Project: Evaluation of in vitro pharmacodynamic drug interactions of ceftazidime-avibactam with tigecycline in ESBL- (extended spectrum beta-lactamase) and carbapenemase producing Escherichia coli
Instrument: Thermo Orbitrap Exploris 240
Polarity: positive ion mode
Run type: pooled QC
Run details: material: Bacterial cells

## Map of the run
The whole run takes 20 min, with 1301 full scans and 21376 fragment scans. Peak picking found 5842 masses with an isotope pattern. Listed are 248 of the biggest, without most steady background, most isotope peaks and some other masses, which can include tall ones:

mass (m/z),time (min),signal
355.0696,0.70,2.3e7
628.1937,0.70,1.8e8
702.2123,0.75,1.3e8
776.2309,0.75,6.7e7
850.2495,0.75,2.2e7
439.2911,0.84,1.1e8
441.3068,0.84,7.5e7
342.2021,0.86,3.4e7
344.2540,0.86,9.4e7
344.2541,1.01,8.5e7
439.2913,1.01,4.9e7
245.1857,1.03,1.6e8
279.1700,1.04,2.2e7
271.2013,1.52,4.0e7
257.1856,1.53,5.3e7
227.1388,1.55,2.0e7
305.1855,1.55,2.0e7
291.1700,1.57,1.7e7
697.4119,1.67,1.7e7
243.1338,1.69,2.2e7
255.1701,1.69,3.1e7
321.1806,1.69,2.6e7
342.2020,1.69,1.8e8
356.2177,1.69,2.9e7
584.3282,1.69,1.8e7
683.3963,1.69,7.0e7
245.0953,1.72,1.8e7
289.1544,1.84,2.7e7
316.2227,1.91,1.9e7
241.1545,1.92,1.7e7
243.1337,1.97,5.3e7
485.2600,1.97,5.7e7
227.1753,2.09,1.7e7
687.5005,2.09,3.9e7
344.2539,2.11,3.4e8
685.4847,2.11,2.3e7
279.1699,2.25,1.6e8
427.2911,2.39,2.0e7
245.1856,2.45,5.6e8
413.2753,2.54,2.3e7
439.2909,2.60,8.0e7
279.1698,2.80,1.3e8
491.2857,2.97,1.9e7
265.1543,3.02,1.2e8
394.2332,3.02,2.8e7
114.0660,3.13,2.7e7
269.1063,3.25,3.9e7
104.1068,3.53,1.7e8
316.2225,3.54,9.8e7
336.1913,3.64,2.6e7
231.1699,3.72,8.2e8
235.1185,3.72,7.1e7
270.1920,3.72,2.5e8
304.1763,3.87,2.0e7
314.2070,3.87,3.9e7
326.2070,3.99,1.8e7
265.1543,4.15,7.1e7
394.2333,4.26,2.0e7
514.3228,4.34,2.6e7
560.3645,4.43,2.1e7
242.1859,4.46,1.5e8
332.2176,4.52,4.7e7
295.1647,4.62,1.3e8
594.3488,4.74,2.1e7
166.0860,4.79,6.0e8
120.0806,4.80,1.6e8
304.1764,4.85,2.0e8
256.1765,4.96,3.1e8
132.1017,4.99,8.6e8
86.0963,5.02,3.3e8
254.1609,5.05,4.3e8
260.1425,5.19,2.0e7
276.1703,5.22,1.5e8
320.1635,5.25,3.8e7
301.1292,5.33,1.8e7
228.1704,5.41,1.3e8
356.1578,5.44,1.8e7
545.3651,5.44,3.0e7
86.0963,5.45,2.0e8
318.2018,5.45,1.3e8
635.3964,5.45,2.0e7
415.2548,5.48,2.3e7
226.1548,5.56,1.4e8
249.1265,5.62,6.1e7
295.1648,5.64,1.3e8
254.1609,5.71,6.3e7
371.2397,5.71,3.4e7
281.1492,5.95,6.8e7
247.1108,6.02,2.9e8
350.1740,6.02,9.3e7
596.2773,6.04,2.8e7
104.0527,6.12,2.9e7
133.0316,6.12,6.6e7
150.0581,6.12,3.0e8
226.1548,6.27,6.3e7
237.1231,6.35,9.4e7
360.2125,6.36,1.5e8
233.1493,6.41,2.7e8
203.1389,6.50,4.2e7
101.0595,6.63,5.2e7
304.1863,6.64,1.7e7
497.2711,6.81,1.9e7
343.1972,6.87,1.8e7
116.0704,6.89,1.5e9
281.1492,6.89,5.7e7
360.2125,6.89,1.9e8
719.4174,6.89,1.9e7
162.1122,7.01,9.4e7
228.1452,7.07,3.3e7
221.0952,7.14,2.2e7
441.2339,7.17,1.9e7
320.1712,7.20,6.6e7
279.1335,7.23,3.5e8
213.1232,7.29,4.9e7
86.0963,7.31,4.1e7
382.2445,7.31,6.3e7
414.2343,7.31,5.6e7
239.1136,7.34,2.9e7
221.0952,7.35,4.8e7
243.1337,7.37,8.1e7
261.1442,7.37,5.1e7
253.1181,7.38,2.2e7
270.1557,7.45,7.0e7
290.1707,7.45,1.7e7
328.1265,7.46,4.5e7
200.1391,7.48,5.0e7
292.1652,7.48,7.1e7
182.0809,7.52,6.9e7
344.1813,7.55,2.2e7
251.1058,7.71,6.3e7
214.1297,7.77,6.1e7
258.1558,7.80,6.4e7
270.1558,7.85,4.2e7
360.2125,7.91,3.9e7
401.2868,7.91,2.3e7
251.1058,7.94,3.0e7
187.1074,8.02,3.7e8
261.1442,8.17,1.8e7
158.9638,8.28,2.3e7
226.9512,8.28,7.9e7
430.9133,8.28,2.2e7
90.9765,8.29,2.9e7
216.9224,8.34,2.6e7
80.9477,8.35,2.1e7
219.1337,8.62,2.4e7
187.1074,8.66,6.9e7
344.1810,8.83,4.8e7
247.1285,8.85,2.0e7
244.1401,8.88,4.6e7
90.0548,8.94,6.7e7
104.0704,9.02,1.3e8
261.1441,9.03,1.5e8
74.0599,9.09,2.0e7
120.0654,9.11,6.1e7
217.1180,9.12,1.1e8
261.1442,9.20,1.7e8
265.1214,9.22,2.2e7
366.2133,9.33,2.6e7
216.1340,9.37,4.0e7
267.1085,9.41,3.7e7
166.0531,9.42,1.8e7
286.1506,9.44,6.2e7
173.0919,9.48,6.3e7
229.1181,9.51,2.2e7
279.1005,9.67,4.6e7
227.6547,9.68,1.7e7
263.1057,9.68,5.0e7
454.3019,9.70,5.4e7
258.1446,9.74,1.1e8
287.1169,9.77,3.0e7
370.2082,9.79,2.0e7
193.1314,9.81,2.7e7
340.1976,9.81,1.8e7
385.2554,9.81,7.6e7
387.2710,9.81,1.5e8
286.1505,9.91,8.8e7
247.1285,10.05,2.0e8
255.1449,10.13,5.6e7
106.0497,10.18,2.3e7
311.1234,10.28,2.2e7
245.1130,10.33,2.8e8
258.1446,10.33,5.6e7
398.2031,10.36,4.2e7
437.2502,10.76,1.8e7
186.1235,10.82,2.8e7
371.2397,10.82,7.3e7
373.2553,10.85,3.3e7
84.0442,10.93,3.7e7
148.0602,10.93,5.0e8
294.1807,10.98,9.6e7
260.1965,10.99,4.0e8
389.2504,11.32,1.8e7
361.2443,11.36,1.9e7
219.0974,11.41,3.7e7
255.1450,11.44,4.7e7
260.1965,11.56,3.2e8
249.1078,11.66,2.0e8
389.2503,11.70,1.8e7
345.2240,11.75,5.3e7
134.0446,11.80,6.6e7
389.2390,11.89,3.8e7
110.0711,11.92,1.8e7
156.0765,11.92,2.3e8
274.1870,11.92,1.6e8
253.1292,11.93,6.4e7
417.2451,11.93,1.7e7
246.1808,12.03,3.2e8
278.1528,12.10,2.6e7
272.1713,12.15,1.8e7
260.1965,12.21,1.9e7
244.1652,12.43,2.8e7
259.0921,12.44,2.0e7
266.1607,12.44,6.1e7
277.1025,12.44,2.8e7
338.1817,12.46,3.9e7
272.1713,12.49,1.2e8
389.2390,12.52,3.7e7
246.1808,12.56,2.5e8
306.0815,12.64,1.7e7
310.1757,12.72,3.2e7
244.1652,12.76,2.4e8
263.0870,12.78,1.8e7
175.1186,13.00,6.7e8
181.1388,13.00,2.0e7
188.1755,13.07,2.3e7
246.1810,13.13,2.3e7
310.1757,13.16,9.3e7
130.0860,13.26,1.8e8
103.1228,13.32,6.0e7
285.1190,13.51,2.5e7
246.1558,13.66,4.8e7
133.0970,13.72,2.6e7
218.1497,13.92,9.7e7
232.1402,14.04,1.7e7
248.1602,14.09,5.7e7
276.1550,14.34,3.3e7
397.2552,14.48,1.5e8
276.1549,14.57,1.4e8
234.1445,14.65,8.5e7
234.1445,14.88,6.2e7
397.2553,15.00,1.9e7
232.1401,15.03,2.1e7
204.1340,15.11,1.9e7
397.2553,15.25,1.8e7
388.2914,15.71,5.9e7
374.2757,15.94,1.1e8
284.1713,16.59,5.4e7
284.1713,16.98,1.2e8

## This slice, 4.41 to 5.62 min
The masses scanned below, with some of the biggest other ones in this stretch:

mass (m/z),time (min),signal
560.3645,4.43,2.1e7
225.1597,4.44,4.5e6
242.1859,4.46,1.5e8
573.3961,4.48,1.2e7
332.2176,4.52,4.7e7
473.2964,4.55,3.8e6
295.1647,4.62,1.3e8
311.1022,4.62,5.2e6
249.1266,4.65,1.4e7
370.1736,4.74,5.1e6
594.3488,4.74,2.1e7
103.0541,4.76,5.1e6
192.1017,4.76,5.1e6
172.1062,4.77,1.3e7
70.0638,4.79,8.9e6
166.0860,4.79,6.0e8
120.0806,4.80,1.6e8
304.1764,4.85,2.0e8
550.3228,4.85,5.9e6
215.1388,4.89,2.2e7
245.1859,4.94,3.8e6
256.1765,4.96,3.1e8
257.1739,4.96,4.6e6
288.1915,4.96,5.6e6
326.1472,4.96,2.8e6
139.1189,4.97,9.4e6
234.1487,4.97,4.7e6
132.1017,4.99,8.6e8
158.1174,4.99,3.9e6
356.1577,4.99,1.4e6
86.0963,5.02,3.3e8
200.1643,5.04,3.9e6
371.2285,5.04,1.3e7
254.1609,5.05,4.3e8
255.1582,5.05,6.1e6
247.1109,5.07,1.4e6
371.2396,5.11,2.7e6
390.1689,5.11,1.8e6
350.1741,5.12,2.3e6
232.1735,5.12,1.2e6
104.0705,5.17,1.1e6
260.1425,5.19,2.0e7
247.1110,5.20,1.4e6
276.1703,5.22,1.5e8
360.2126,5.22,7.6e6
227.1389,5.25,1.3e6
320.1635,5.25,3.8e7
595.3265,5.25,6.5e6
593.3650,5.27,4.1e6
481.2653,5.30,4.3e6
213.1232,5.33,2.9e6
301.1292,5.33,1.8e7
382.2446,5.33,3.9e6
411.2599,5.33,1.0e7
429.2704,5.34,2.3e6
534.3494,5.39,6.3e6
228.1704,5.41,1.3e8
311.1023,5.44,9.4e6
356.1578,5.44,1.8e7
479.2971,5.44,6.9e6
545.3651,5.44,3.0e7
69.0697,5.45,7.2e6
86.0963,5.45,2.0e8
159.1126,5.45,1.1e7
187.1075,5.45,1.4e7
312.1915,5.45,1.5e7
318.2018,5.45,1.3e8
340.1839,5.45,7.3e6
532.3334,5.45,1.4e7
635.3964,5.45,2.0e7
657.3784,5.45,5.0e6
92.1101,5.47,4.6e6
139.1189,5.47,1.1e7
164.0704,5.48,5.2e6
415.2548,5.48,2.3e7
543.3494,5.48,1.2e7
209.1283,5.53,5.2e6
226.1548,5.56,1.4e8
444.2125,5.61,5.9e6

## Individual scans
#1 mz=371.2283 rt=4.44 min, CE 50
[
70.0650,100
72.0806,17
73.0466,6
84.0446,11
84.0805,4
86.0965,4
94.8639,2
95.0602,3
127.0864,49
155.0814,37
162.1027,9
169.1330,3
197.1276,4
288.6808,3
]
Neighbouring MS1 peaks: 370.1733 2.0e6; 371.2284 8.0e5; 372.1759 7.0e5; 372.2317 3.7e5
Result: By mass alone: 162.1027 C9H12N3+, 155.0814 C7H11N2O2+, 127.0864 C6H11N2O+, 84.0446 C4H6NO+, 72.0806 C4H10N+, 70.0650 C4H8N+. Possible markers: 70.0650 (proline immonium).

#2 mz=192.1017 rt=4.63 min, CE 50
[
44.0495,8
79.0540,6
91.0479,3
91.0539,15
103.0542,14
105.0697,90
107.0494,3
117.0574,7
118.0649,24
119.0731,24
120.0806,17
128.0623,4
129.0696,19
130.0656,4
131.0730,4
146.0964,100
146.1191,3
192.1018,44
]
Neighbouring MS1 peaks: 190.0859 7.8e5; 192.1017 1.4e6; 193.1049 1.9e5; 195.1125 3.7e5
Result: Ion formula C11H14NO2+; adduct and structure open. Estimated probability 1.00.
Peak formulas, by exact mass:
- 192.1018 = C11H14NO2+ precursor
- 146.0964 = C10H12N+ (CH2O2 lost)
- 129.0696 = C10H9+ (CH5NO2 lost)
- 120.0806 = C8H10N+ (C3H4O2 lost)
- 119.0731 = C8H9N+•
- 118.0649 = C8H8N+ (C3H6O2 lost)
- 105.0697 = C8H9+ (C3H5NO2 lost)
- 103.0542 = C8H7+ (C3H7NO2 lost)
- 91.0539 = C7H7+
- 79.0540 = C6H7+
- 44.0495 = C2H6N+

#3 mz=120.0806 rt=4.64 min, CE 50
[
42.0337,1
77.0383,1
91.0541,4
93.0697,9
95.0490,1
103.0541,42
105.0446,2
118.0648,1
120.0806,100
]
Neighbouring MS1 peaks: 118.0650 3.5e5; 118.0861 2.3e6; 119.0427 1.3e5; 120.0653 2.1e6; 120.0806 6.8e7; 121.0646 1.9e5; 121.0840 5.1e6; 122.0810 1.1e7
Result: Ion formula C8H10N+; adduct and structure open. May be an in-source fragment. Estimated probability 1.00.
Peak formulas, by exact mass:
- 120.0806 = C8H10N+ precursor
- 103.0541 = C8H7+ (NH3 lost)
- 93.0697 = C7H9+ (HCN lost)
- 91.0541 = C7H7+ (CH3N lost)

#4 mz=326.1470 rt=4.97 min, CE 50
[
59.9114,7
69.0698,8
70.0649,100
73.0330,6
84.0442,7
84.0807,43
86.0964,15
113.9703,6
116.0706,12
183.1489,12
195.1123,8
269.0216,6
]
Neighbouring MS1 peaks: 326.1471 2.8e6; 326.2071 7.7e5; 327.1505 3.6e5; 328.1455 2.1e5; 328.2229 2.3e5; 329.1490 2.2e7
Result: Ion C13H25KN3O4+, likely [M+K]+ of C13H25N3O4; structure open. Another ion of the same compound would help confirm this. Estimated probability 0.79.
Peak formulas, by exact mass:
- 195.1123 = C10H15N2O2+
- 183.1489 = C10H19N2O+
- 116.0706 = C5H10NO2+
- 86.0964 = C5H12N+
- 84.0807 = C5H10N+
- 84.0442 = C4H6NO+
- 70.0649 = C4H8N+
- 69.0698 = C5H9+

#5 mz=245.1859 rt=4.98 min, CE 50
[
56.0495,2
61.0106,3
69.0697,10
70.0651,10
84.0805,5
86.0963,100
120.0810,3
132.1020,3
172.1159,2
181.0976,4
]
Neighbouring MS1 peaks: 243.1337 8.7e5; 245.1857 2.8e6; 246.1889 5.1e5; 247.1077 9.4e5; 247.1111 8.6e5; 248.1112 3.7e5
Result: Tentatively H-Leu-Ile-OH, CCC(C)C(NC(=O)C(N)CC(C)C)C(=O)O or a related isomer (C12H24N2O3, [M+H]+). Estimated probability 0.56. Class: Carboxylic acids and derivatives.
Peak formulas, by exact mass:
- 86.0963 = C5H12N+
- 84.0805 = C5H10N+
- 70.0651 = C4H8N+
- 69.0697 = C5H9+

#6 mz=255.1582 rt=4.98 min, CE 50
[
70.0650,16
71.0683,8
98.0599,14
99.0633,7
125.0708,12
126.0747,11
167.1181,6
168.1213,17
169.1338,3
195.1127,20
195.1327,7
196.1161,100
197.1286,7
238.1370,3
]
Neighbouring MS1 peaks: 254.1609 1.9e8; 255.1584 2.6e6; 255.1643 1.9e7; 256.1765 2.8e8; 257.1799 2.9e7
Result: By mass alone: 70.0650 C4H8N+. Possible markers: 70.0650 (proline immonium). The spectrum may be mixed.

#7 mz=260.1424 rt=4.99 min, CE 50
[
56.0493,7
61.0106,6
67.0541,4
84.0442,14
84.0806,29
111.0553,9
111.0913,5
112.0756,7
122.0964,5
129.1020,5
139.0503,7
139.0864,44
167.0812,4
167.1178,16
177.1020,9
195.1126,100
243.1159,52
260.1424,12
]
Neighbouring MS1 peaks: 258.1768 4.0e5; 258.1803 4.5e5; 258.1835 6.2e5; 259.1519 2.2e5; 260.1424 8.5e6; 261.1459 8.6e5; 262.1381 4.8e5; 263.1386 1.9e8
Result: Ion C11H22N3O2S+, likely [M+H]+ of C11H21N3O2S; structure open. Estimated probability 0.87.
Peak formulas, by exact mass:
- 260.1424 = C11H22N3O2S+ precursor
- 243.1159 = C11H19N2O2S+ (NH3 lost)
- 195.1126 = C10H15N2O2+
- 177.1020 = C10H13N2O+
- 167.1178 = C9H15N2O+ (C2H7NOS lost)
- 167.0812 = C8H11N2O2+
- 139.0864 = C7H11N2O+
- 139.0503 = C6H7N2O2+
- 129.1020 = C6H13N2O+
- 122.0964 = C8H12N+
- 112.0756 = C6H10NO+
- 111.0913 = C6H11N2+
- 111.0553 = C5H7N2O+
- 84.0806 = C5H10N+
- 84.0442 = C4H6NO+
- 67.0541 = C5H7+
- 61.0106 = C2H5S+
- 56.0493 = C3H6N+

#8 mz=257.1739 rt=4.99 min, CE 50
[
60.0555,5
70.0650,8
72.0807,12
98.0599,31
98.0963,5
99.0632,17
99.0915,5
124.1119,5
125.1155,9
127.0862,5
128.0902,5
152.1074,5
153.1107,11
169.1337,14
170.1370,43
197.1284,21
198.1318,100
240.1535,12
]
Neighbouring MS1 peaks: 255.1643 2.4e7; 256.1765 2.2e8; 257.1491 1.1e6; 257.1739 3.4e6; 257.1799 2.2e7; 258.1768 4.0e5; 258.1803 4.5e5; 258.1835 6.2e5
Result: By mass alone: 98.0963 C6H12N+, 72.0807 C4H10N+, 70.0650 C4H8N+. The spectrum may be mixed.

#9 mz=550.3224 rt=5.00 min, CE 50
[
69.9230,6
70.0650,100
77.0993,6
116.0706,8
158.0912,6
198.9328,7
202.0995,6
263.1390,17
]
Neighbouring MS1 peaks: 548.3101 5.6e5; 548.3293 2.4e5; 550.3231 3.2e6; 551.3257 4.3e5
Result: By mass alone: 116.0706 C5H10NO2+, 70.0650 C4H8N+. Possible markers: 70.0650 (proline immonium).

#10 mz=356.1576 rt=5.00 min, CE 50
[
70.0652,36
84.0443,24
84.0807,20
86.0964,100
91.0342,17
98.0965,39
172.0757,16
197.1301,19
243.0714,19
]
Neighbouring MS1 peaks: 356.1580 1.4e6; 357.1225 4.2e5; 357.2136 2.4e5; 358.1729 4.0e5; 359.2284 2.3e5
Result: Tentatively Pro-Phe-Ala, CC(NC(=O)C(Cc1ccccc1)NC(=O)C1CCCN1)C(=O)O or a related isomer (C17H23N3O4, [M+Na]+). Another ion of the same compound would help confirm this. Estimated probability 0.63.
Peak formulas, by exact mass:
- 172.0757 = C11H10NO+
- 98.0965 = C6H12N+
- 86.0964 = C5H12N+
- 84.0807 = C5H10N+
- 84.0443 = C4H6NO+
- 70.0652 = C4H8N+

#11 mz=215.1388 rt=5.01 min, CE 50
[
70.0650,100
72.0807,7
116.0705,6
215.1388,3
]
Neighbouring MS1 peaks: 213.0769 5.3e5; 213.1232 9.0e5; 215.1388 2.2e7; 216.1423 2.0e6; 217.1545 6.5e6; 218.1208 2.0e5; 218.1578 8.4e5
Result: Likely H-Pro-Val-OH, CC(C)C(NC(=O)C1CCCN1)C(=O)O or a close isomer (C10H18N2O3, [M+H]+). Estimated probability 0.78. Class: Carboxylic acids and derivatives.
Peak formulas, by exact mass:
- 215.1388 = C10H19N2O3+ precursor
- 116.0705 = C5H10NO2+ (C5H9NO lost)
- 72.0807 = C4H10N+
- 70.0650 = C4H8N+

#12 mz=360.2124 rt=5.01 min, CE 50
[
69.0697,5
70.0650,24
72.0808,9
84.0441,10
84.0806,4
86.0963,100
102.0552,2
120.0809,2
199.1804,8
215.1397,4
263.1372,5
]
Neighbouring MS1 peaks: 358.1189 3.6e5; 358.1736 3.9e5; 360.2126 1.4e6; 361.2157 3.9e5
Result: Ion C16H30N3O6+, likely [M+H]+ of C16H29N3O6; structure open. Estimated probability 0.95.
Ranked candidates for C16H29N3O6 [M+H]+:
- 11% Ile-Ile-Asp, CCC(C)C(N)C(=O)NC(C(=O)NC(CC(=O)O)C(=O)O)C(C)CC
- 9% Ile-Leu-Asp, CCC(C)C(N)C(=O)NC(CC(C)C)C(=O)NC(CC(=O)O)C(=O)O
- 8% Leu-Ile-Asp, CCC(C)C(NC(=O)C(N)CC(C)C)C(=O)NC(CC(=O)O)C(=O)O
- 6% Leu-Leu-Asp, CC(C)CC(N)C(=O)NC(CC(C)C)C(=O)NC(CC(=O)O)C(=O)O
- 66% not listed
Peak formulas, by exact mass:
- 215.1397 = C10H19N2O3+
- 199.1804 = C11H23N2O+
- 86.0963 = C5H12N+
- 84.0441 = C4H6NO+
- 72.0808 = C4H10N+
- 70.0650 = C4H8N+
- 69.0697 = C5H9+

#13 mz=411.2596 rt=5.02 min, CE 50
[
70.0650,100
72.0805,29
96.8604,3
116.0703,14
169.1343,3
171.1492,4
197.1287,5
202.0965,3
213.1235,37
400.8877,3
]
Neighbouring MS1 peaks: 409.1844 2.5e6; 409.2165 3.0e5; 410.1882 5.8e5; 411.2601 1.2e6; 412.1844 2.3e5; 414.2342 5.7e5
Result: Tentatively CC(C)C(N)C(=O)NC(C(=O)N1CCCC1C(=O)N1CCCC1C(=O)O)C(C)C or a related isomer (C20H34N4O5, [M+H]+). Estimated probability 0.55. Class: Polypeptides.
Peak formulas, by exact mass:
- 213.1235 = C10H17N2O3+
- 197.1287 = C10H17N2O2+
- 116.0703 = C5H10NO2+
- 72.0805 = C4H10N+
- 70.0650 = C4H8N+

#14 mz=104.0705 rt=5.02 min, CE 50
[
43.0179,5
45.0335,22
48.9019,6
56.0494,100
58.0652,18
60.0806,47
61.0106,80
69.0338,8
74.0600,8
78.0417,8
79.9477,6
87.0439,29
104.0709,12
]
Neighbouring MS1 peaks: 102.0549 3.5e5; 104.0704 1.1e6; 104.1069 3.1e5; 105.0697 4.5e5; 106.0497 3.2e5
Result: Ion C4H10NO2+, likely [M+H]+ of C4H9NO2; structure open. Estimated probability 0.83.
Ranked candidates for C4H9NO2 [M+H]+:
- 11% (3-aminooxetan-3-yl)methanol, NC1(CO)COC1
- 89% not listed
Peak formulas, by exact mass:
- 104.0709 = C4H10NO2+ precursor
- 87.0439 = C4H7O2+ (NH3 lost)
- 74.0600 = C3H8NO+ (CH2O lost)
- 69.0338 = C4H5O+ (H2O + NH3 lost)
- 60.0806 = C3H10N+ (CO2 lost)
- 58.0652 = C3H8N+ (CH2O2 lost)
- 56.0494 = C3H6N+ (CH4O2 lost)
- 45.0335 = C2H5O+ (C2H5NO lost)
- 43.0179 = C2H3O+ (C2H7NO lost)

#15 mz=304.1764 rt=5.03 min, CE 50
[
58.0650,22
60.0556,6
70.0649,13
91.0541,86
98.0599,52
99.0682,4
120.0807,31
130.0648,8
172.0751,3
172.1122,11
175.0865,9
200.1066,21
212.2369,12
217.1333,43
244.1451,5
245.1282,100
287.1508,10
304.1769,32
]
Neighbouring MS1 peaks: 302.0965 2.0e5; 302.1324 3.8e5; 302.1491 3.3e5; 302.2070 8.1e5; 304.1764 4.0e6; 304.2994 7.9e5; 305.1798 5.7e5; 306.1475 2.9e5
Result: Likely N=C(N)NCCCC1NC(=O)C(Cc2ccccc2)NC1=O or a close isomer (C15H21N5O2, [M+H]+). Estimated probability 0.77. Class: Carboxylic acids and derivatives.
Peak formulas, by exact mass:
- 304.1769 = C15H22N5O2+ precursor
- 287.1508 = C15H19N4O2+ (NH3 lost)
- 245.1282 = C14H17N2O2+ (CH5N3 lost)
- 244.1451 = C14H18N3O+ (CH4N2O lost)
- 217.1333 = C13H17N2O+ (C2H5N3O lost)
- 200.1066 = C13H14NO+
- 175.0865 = C10H11N2O+
- 172.1122 = C12H14N+
- 130.0648 = C9H8N+
- 120.0807 = C8H10N+
- 98.0599 = C5H8NO+
- 91.0541 = C7H7+
- 70.0649 = C4H8N+
- 58.0650 = C3H8N+

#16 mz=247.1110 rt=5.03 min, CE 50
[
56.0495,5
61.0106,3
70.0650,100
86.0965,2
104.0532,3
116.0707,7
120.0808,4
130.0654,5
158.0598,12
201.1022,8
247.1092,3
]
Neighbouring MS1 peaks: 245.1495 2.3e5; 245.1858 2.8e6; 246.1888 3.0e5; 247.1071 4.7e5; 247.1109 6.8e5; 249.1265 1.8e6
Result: Likely Methionylproline, CSCCC(N)C(=O)N1CCCC1C(=O)O or a close isomer (C10H18N2O3S, [M+H]+). Estimated probability 0.72. Class: Carboxylic acids and derivatives.
Peak formulas, by exact mass:
- 247.1092 = C10H19N2O3S+ precursor
- 130.0654 = C9H8N+
- 116.0707 = C5H10NO2+
- 70.0650 = C4H8N+
- 56.0495 = C3H6N+

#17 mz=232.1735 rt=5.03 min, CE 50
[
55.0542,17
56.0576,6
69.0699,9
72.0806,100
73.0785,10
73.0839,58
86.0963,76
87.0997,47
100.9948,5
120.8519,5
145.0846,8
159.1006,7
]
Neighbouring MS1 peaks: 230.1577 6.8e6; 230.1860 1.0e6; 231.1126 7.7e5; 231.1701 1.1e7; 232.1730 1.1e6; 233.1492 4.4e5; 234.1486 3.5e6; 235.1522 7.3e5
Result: Tentatively ValylIsoleucine, CCC(C)C(NC(=O)C(N)C(C)C)C(=O)O or a related isomer (C11H22N2O3, [M+H]+). Estimated probability 0.51. Class: Carboxylic acids and derivatives. What was isolated is the M+1 isotope of that ion.

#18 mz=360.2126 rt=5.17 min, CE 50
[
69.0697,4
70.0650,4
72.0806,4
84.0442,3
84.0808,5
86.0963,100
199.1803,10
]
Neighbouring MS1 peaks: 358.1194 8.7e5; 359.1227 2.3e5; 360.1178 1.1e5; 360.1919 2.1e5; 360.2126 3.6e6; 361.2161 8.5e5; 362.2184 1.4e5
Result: Ion C16H30N3O6+, likely [M+H]+ of C16H29N3O6; structure open. Estimated probability 0.97.
Ranked candidates for C16H29N3O6 [M+H]+:
- 11% Ile-Ile-Asp, CCC(C)C(N)C(=O)NC(C(=O)NC(CC(=O)O)C(=O)O)C(C)CC
- 9% Ile-Leu-Asp, CCC(C)C(N)C(=O)NC(CC(C)C)C(=O)NC(CC(=O)O)C(=O)O
- 8% Leu-Ile-Asp, CCC(C)C(NC(=O)C(N)CC(C)C)C(=O)NC(CC(=O)O)C(=O)O
- 6% Leu-Leu-Asp, CC(C)CC(N)C(=O)NC(CC(C)C)C(=O)NC(CC(=O)O)C(=O)O
- 66% not listed
Peak formulas, by exact mass:
- 199.1803 = C11H23N2O+
- 86.0963 = C5H12N+
- 84.0808 = C5H10N+
- 72.0806 = C4H10N+
- 70.0650 = C4H8N+
- 69.0697 = C5H9+

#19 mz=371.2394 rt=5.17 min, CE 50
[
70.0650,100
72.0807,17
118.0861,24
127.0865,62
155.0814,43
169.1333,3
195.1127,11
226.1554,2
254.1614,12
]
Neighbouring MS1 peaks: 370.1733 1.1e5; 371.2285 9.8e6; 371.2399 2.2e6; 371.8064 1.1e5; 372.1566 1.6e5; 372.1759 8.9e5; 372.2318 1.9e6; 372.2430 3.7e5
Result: By mass alone: 155.0814 C7H11N2O2+, 127.0865 C6H11N2O+, 118.0861 C5H12NO2+, 72.0807 C4H10N+, 70.0650 C4H8N+. Possible markers: 70.0650 (proline immonium). Ranked ion formulas (unconfirmed): C16H31N6O4+ 0.44. The spectrum may be mixed.

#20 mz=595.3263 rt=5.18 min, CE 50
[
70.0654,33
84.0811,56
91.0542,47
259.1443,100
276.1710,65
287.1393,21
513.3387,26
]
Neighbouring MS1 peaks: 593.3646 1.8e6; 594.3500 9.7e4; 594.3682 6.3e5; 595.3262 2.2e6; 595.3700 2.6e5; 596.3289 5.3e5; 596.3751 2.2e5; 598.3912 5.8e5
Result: By mass alone: 91.0542 C7H7+, 84.0811 C5H10N+, 70.0654 C4H8N+. Possible markers: 91.0542 (benzyl or tropylium), 84.0811 (lysine or pipecolate immonium), 70.0654 (proline immonium).

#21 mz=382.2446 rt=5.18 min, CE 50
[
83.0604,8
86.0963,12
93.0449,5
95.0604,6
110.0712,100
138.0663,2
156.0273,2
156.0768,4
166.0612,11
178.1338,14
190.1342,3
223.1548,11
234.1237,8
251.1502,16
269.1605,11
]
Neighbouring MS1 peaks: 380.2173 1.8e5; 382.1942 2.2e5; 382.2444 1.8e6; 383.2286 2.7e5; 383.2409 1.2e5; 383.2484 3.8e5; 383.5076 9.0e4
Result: Ion C18H32N5O4+, likely [M+H]+ of C18H31N5O4; structure open. Estimated probability 1.00. Class: Polypeptides.
Ranked candidates for C18H31N5O4 [M+H]+:
- 15% CC(C)CC(N)C(=O)NC(Cc1cnc[nH]1)C(=O)NC(CC(C)C)C(=O)O
- 9% CCC(C)C(NC(=O)C(Cc1cnc[nH]1)NC(=O)C(N)CC(C)C)C(=O)O
- 5% CCC(C)C(N)C(=O)NC(Cc1cnc[nH]1)C(=O)NC(CC(C)C)C(=O)O
- 4% CCC(C)C(N)C(=O)NC(Cc1cnc[nH]1)C(=O)NC(C(=O)O)C(C)CC
- 67% not listed
Peak formulas, by exact mass:
- 269.1605 = C12H21N4O3+
- 251.1502 = C12H19N4O2+
- 234.1237 = C12H16N3O2+
- 223.1548 = C11H19N4O+
- 178.1338 = C10H16N3+
- 166.0612 = C7H8N3O2+
- 110.0712 = C5H8N3+
- 95.0604 = C5H7N2+
- 93.0449 = C5H5N2+
- 86.0963 = C5H12N+
- 83.0604 = C4H7N2+

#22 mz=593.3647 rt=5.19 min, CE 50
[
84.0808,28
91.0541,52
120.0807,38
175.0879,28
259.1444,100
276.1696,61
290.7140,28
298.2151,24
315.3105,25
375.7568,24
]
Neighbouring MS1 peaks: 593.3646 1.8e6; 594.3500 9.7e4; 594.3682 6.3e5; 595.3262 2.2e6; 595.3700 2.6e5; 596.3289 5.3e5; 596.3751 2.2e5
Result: By mass alone: 120.0807 C8H10N+, 91.0541 C7H7+, 84.0808 C5H10N+. Possible markers: 120.0807 (phenylalanine immonium), 91.0541 (benzyl or tropylium), 84.0808 (lysine or pipecolate immonium).

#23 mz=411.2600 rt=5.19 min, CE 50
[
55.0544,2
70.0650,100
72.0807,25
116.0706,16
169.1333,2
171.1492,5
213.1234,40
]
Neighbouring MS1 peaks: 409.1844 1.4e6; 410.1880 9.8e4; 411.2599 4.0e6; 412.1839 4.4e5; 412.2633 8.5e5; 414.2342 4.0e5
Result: Tentatively CC(C)C(N)C(=O)NC(C(=O)N1CCCC1C(=O)N1CCCC1C(=O)O)C(C)C or a related isomer (C20H34N4O5, [M+H]+). Estimated probability 0.53. Class: Polypeptides.
Ranked candidates for C20H34N4O5 [M+H]+:
- 49% CC(C)C(N)C(=O)NC(C(=O)N1CCCC1C(=O)N1CCCC1C(=O)O)C(C)C
- 51% not listed
Peak formulas, by exact mass:
- 213.1234 = C10H17N2O3+
- 171.1492 = C9H19N2O+
- 116.0706 = C5H10NO2+
- 72.0807 = C4H10N+
- 70.0650 = C4H8N+

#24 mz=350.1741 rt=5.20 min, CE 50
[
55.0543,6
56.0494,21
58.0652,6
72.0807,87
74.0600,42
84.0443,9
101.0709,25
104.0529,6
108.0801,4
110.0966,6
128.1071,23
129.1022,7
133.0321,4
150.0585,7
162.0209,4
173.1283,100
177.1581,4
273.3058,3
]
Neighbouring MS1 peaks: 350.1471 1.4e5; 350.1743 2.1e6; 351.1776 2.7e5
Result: Tentatively Thr-Val-Met, CSCCC(NC(=O)C(NC(=O)C(N)C(C)O)C(C)C)C(=O)O or a related isomer (C14H27N3O5S, [M+H]+). Estimated probability 0.68. Class: Carboxylic acids and derivatives.
Peak formulas, by exact mass:
- 173.1283 = C8H17N2O2+
- 150.0585 = C5H12NO2S+
- 133.0321 = C5H9O2S+
- 129.1022 = C6H13N2O+
- 128.1071 = C7H14NO+
- 110.0966 = C7H12N+
- 104.0529 = C4H10NS+
- 101.0709 = C4H9N2O+
- 84.0443 = C4H6NO+
- 74.0600 = C3H8NO+
- 72.0807 = C4H10N+
- 58.0652 = C3H8N+
- 56.0494 = C3H6N+
- 55.0543 = C4H7+

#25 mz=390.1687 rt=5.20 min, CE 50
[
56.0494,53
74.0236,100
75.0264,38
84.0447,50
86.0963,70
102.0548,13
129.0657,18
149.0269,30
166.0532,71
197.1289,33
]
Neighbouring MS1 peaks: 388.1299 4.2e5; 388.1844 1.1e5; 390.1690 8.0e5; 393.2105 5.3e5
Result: Ion C16H28N3O6S+, likely [M+H]+ of C16H27N3O6S; structure open. Estimated probability 0.74. Class: Polypeptides.
Ranked candidates for C16H27N3O6S [M+H]+:
- 11% CCC(C)C(NC(=O)C1CCC(=O)N1)C(=O)NC(CCS(C)=O)C(=O)O (in silico)
- 3% CC(C)CC(NC(=O)C1CCC(=O)N1)C(=O)NC(CCS(C)=O)C(=O)O (in silico)
- 86% not listed
Peak formulas, by exact mass:
- 197.1289 = C10H17N2O2+
- 166.0532 = C5H12NO3S+
- 149.0269 = C5H9O3S+
- 129.0657 = C5H9N2O2+
- 102.0548 = C4H8NO2+
- 86.0963 = C5H12N+
- 84.0447 = C4H6NO+
- 74.0236 = C2H4NO2+
- 56.0494 = C3H6N+

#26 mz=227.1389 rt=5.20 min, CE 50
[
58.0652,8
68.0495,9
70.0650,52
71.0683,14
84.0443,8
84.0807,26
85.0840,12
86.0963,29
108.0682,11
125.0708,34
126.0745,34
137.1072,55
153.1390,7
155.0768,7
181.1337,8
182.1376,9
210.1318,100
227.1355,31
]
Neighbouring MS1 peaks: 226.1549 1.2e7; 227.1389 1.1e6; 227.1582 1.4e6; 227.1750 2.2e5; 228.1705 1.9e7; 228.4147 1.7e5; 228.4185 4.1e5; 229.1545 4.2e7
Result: Ion C11H19N2O3+, likely [M+H]+ of C11H18N2O3; structure open. Estimated probability 0.94. Class: Carboxylic acids and derivatives. The spectrum may be mixed.
Ranked candidates for C11H18N2O3 [M+H]+:
- 11% cyclo(2-Hydroxy-Pro-Leu), CC(C)CC1NC(=O)C2(O)CCCN2C1=O
- 5% CCC(C)C1(O)NC(=O)C2CCCN2C1=O
- 5% CC(C)CC1NC(=O)C2C(O)CCN2C1=O
- 4% CCC(C)C1NC(=O)C2CCC(O)N2C1=O
- 75% not listed
Peak formulas, by exact mass:
- 181.1337 = C10H17N2O+ (CH2O2 lost)
- 153.1390 = C9H17N2+ (C2H2O3 lost)
- 137.1072 = C8H13N2+ (C3H6O3 lost)
- 125.0708 = C6H9N2O+
- 108.0682 = C6H8N2+•
- 86.0963 = C5H12N+
- 84.0807 = C5H10N+
- 84.0443 = C4H6NO+
- 70.0650 = C4H8N+
- 68.0495 = C4H6N+
- 58.0652 = C3H8N+

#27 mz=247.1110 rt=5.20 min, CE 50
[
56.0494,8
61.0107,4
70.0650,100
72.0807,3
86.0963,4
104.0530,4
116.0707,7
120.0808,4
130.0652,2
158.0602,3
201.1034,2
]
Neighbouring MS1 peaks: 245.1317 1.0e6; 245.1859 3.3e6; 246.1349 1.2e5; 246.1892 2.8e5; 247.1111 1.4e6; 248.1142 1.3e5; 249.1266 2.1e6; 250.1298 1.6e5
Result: Likely Methionylproline, CSCCC(N)C(=O)N1CCCC1C(=O)O or a close isomer (C10H18N2O3S, [M+H]+). Estimated probability 0.73. Class: Carboxylic acids and derivatives.
Peak formulas, by exact mass:
- 120.0808 = C8H10N+
- 116.0707 = C5H10NO2+
- 70.0650 = C4H8N+
- 61.0107 = C2H5S+
- 56.0494 = C3H6N+

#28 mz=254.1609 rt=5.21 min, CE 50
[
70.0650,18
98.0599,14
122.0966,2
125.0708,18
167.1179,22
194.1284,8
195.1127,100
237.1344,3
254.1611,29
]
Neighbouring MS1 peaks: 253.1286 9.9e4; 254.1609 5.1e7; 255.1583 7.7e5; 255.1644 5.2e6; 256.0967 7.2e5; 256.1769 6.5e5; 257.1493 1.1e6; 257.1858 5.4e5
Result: Tentatively Verpacamide A, NC(N)=NCCCC1NC(=O)C2CCCN2C1=O or a related isomer (C11H19N5O2, [M+H]+). Estimated probability 0.59. Class: Carboxylic acids and derivatives.
Peak formulas, by exact mass:
- 254.1611 = C11H20N5O2+ precursor
- 195.1127 = C10H15N2O2+ (CH5N3 lost)
- 194.1284 = C10H16N3O+ (CH4N2O lost)
- 167.1179 = C9H15N2O+ (C2H5N3O lost)
- 125.0708 = C6H9N2O+
- 98.0599 = C5H8NO+
- 70.0650 = C4H8N+

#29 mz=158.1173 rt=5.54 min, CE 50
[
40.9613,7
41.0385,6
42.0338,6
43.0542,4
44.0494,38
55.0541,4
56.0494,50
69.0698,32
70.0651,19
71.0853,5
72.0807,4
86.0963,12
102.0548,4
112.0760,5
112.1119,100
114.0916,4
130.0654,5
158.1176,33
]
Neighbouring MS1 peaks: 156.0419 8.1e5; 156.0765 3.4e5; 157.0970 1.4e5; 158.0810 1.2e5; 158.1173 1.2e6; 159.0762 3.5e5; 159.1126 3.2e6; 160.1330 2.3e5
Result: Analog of Azepane-2-carboxylic acid (O=C(O)C1CCCCCN1); mass difference +14.0157, +CH2. Likely C8H15NO2, observed as [M+H]+. Reads as one more CH2 (methylated form or homolog). The formula is firmer than the structure.
Peak formulas, by exact mass:
- 158.1176 = C8H16NO2+ precursor
- 112.1119 = C7H14N+ (CH2O2 lost)
- 70.0651 = C4H8N+ (C4H8O2 lost)
- 69.0698 = C5H9+ (C3H7NO2 lost)
- 56.0494 = C3H6N+
- 55.0541 = C4H7+
- 44.0494 = C2H6N+
- 42.0338 = C2H4N+
- 41.0385 = C3H5+

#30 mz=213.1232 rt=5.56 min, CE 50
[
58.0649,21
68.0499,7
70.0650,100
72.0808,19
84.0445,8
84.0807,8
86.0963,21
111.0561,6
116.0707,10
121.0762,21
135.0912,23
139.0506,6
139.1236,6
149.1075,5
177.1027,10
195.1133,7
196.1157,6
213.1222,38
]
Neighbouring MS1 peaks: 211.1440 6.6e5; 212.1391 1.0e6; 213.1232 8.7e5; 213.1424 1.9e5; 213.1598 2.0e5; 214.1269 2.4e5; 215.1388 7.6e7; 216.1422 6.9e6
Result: Ion formula C10H17N2O3+; adduct and structure open. Estimated probability 1.00. Class: Carboxylic acids and derivatives. May be an in-source fragment.
Peak formulas, by exact mass:
- 213.1222 = C10H17N2O3+ precursor
- 195.1133 = C10H15N2O2+ (H2O lost)
- 177.1027 = C10H13N2O+ (2 H2O lost)
- 149.1075 = C9H13N2+ (CH2O2 + H2O lost)
- 139.1236 = C8H15N2+ (C2H2O3 lost)
- 139.0506 = C6H7N2O2+ (C4H10O lost)
- 135.0912 = C8H11N2+ (C2H6O3 lost)
- 121.0762 = C7H9N2+ (C3H8O3 lost)
- 116.0707 = C5H10NO2+ (C5H7NO lost)
- 111.0561 = C5H7N2O+
- 86.0963 = C5H12N+
- 84.0807 = C5H10N+
- 84.0445 = C4H6NO+
- 72.0808 = C4H10N+
- 70.0650 = C4H8N+
- 68.0499 = C4H6N+
- 58.0649 = C3H8N+

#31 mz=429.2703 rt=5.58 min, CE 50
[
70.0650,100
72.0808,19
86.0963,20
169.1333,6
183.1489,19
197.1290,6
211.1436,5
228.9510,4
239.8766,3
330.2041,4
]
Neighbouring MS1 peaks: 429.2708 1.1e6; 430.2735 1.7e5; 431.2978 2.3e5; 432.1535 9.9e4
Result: Ion C20H37N4O6+, likely [M+H]+ of C20H36N4O6; structure open. Estimated probability 0.99. Class: Polypeptides.
Ranked candidates for C20H36N4O6 [M+H]+:
- 8% CCC(C)C(NC(=O)C1CCCN1C(=O)C(N)C(C)C)C(=O)NC(C(=O)O)C(C)O (in silico)
- 4% CC(C)CC(NC(=O)C1CCCN1C(=O)C(N)C(C)C)C(=O)NC(C(=O)O)C(C)O (in silico)
- 88% not listed
Peak formulas, by exact mass:
- 211.1436 = C11H19N2O2+
- 197.1290 = C10H17N2O2+
- 183.1489 = C10H19N2O+
- 169.1333 = C9H17N2O+
- 86.0963 = C5H12N+
- 72.0808 = C4H10N+
- 70.0650 = C4H8N+

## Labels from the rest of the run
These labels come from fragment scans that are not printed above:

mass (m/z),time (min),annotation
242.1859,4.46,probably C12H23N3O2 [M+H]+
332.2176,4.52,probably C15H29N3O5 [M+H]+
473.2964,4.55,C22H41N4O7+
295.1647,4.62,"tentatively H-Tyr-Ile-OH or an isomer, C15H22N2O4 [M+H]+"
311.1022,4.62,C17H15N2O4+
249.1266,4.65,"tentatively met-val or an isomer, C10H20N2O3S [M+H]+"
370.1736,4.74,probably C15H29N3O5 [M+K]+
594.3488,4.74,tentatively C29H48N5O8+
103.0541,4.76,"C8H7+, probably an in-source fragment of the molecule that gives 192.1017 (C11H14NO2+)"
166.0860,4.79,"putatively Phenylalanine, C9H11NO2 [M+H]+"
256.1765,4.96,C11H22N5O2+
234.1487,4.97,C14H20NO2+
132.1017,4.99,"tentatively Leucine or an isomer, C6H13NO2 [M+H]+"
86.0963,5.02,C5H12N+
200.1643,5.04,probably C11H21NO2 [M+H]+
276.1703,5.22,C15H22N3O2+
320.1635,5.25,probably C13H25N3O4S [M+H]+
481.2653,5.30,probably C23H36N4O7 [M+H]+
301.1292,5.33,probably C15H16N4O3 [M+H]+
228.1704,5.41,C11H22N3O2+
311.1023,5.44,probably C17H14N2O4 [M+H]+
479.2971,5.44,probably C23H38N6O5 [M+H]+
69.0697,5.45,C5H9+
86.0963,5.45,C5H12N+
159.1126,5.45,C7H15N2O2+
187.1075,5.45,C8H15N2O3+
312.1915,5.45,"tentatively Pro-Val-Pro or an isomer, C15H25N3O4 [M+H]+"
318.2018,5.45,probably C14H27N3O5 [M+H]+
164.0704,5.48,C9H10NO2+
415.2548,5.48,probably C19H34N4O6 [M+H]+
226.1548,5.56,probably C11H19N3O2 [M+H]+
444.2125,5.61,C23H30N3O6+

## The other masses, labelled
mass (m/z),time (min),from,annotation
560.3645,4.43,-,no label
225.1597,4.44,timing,probably [M+H-NH3]+ of the molecule that gives 242.1859 (C12H23N3O2)
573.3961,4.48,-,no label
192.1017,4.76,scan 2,C11H14NO2+
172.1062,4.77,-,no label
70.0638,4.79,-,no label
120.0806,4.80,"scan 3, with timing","C8H10N+, probably an in-source fragment of the molecule that gives 304.1764 (likely N=C(N)NCCCC1NC(=O)C(Cc2ccccc2)NC1=O or an isomer)"
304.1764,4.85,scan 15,"likely N=C(N)NCCCC1NC(=O)C(Cc2ccccc2)NC1=O or an isomer, C15H21N5O2 [M+H]+"
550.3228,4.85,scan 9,no label
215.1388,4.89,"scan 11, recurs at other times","likely H-Pro-Val-OH or an isomer, C10H18N2O3 [M+H]+ (perhaps background, or a peak's tail)"
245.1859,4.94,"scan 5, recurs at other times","tentatively H-Leu-Ile-OH or an isomer, C12H24N2O3 [M+H]+ (perhaps background, or a peak's tail)"
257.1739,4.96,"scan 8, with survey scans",probably an isotope peak of 256.1765
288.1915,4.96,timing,probably [M+H]+ of the molecule that gives 326.1472 (C13H25N3O4)
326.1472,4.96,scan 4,probably C13H25N3O4 [M+K]+
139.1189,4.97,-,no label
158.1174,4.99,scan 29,probably C8H15NO2 [M+H]+
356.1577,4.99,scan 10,"tentatively Pro-Phe-Ala or an isomer, C17H23N3O4 [M+Na]+"
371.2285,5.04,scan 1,no label
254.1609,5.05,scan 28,"tentatively Verpacamide A or an isomer, C11H19N5O2 [M+H]+"
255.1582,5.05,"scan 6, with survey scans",probably an isotope peak of 254.1609
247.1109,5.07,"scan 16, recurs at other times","likely Methionylproline or an isomer, C10H18N2O3S [M+H]+ (perhaps background, or a peak's tail)"
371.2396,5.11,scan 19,no label
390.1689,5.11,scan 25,probably C16H27N3O6S [M+H]+
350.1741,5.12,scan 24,"tentatively Thr-Val-Met or an isomer, C14H27N3O5S [M+H]+"
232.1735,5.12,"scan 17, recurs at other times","perhaps an isotope peak of C11H23N2O3+ (perhaps background, or a peak's tail)"
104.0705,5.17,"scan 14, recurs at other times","probably C4H9NO2 [M+H]+ (perhaps background, or a peak's tail)"
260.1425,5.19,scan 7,probably C11H21N3O2S [M+H]+
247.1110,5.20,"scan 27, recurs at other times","likely Methionylproline or an isomer, C10H18N2O3S [M+H]+ (perhaps background, or a peak's tail)"
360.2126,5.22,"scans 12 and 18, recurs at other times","probably C16H29N3O6 [M+H]+ (perhaps background, or a peak's tail)"
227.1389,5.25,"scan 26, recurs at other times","probably C11H18N2O3 [M+H]+ (the spectrum may be mixed) (perhaps background, or a peak's tail)"
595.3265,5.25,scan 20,no label
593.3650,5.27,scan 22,no label
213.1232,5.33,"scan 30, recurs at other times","C10H17N2O3+ (perhaps background, or a peak's tail)"
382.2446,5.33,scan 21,probably C18H31N5O4 [M+H]+
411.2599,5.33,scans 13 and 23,"tentatively CC(C)C(N)C(=O)NC(C(=O)N1CCCC1C(=O)N1CCCC1C(=O)O)C(C)C or an isomer, C20H34N4O5 [M+H]+"
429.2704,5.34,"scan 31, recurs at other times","probably C20H36N4O6 [M+H]+ (perhaps background, or a peak's tail)"
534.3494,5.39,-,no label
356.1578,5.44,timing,probably [M+K]+ of the molecule that gives 318.2018 (C14H27N3O5)
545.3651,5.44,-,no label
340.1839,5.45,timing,probably [M+Na]+ of the molecule that gives 318.2018 (C14H27N3O5)
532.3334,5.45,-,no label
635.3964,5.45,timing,probably [2M+H]+ of the molecule that gives 318.2018 (C14H27N3O5)
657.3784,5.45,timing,probably [2M+Na]+ of the molecule that gives 318.2018 (C14H27N3O5)
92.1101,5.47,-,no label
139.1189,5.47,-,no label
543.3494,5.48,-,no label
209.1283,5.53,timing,probably [M+H-NH3]+ of the molecule that gives 226.1548 (C11H19N3O2)

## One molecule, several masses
- At 4.46 min, 2 masses probably come from one molecule, C12H23N3O2: 242.1859 [M+H]+ and 225.1597 [M+H-NH3]+.
- At 4.85 min, 2 masses probably come from one molecule, likely N=C(N)NCCCC1NC(=O)C(Cc2ccccc2)NC1=O or an isomer (C15H21N5O2): 304.1764 [M+H]+ and 120.0806 fragment.
- At 4.96 min, 2 masses probably come from one molecule, C13H25N3O4: 326.1472 [M+K]+ and 288.1915 [M+H]+.
- At 5.45 min, 5 masses probably come from one molecule, C14H27N3O5: 318.2018 [M+H]+, 340.1839 [M+Na]+, 356.1578 [M+K]+, 635.3964 [2M+H]+ and 657.3784 [2M+Na]+.
- At 5.56 min, 2 masses probably come from one molecule, C11H19N3O2: 226.1548 [M+H]+ and 209.1283 [M+H-NH3]+.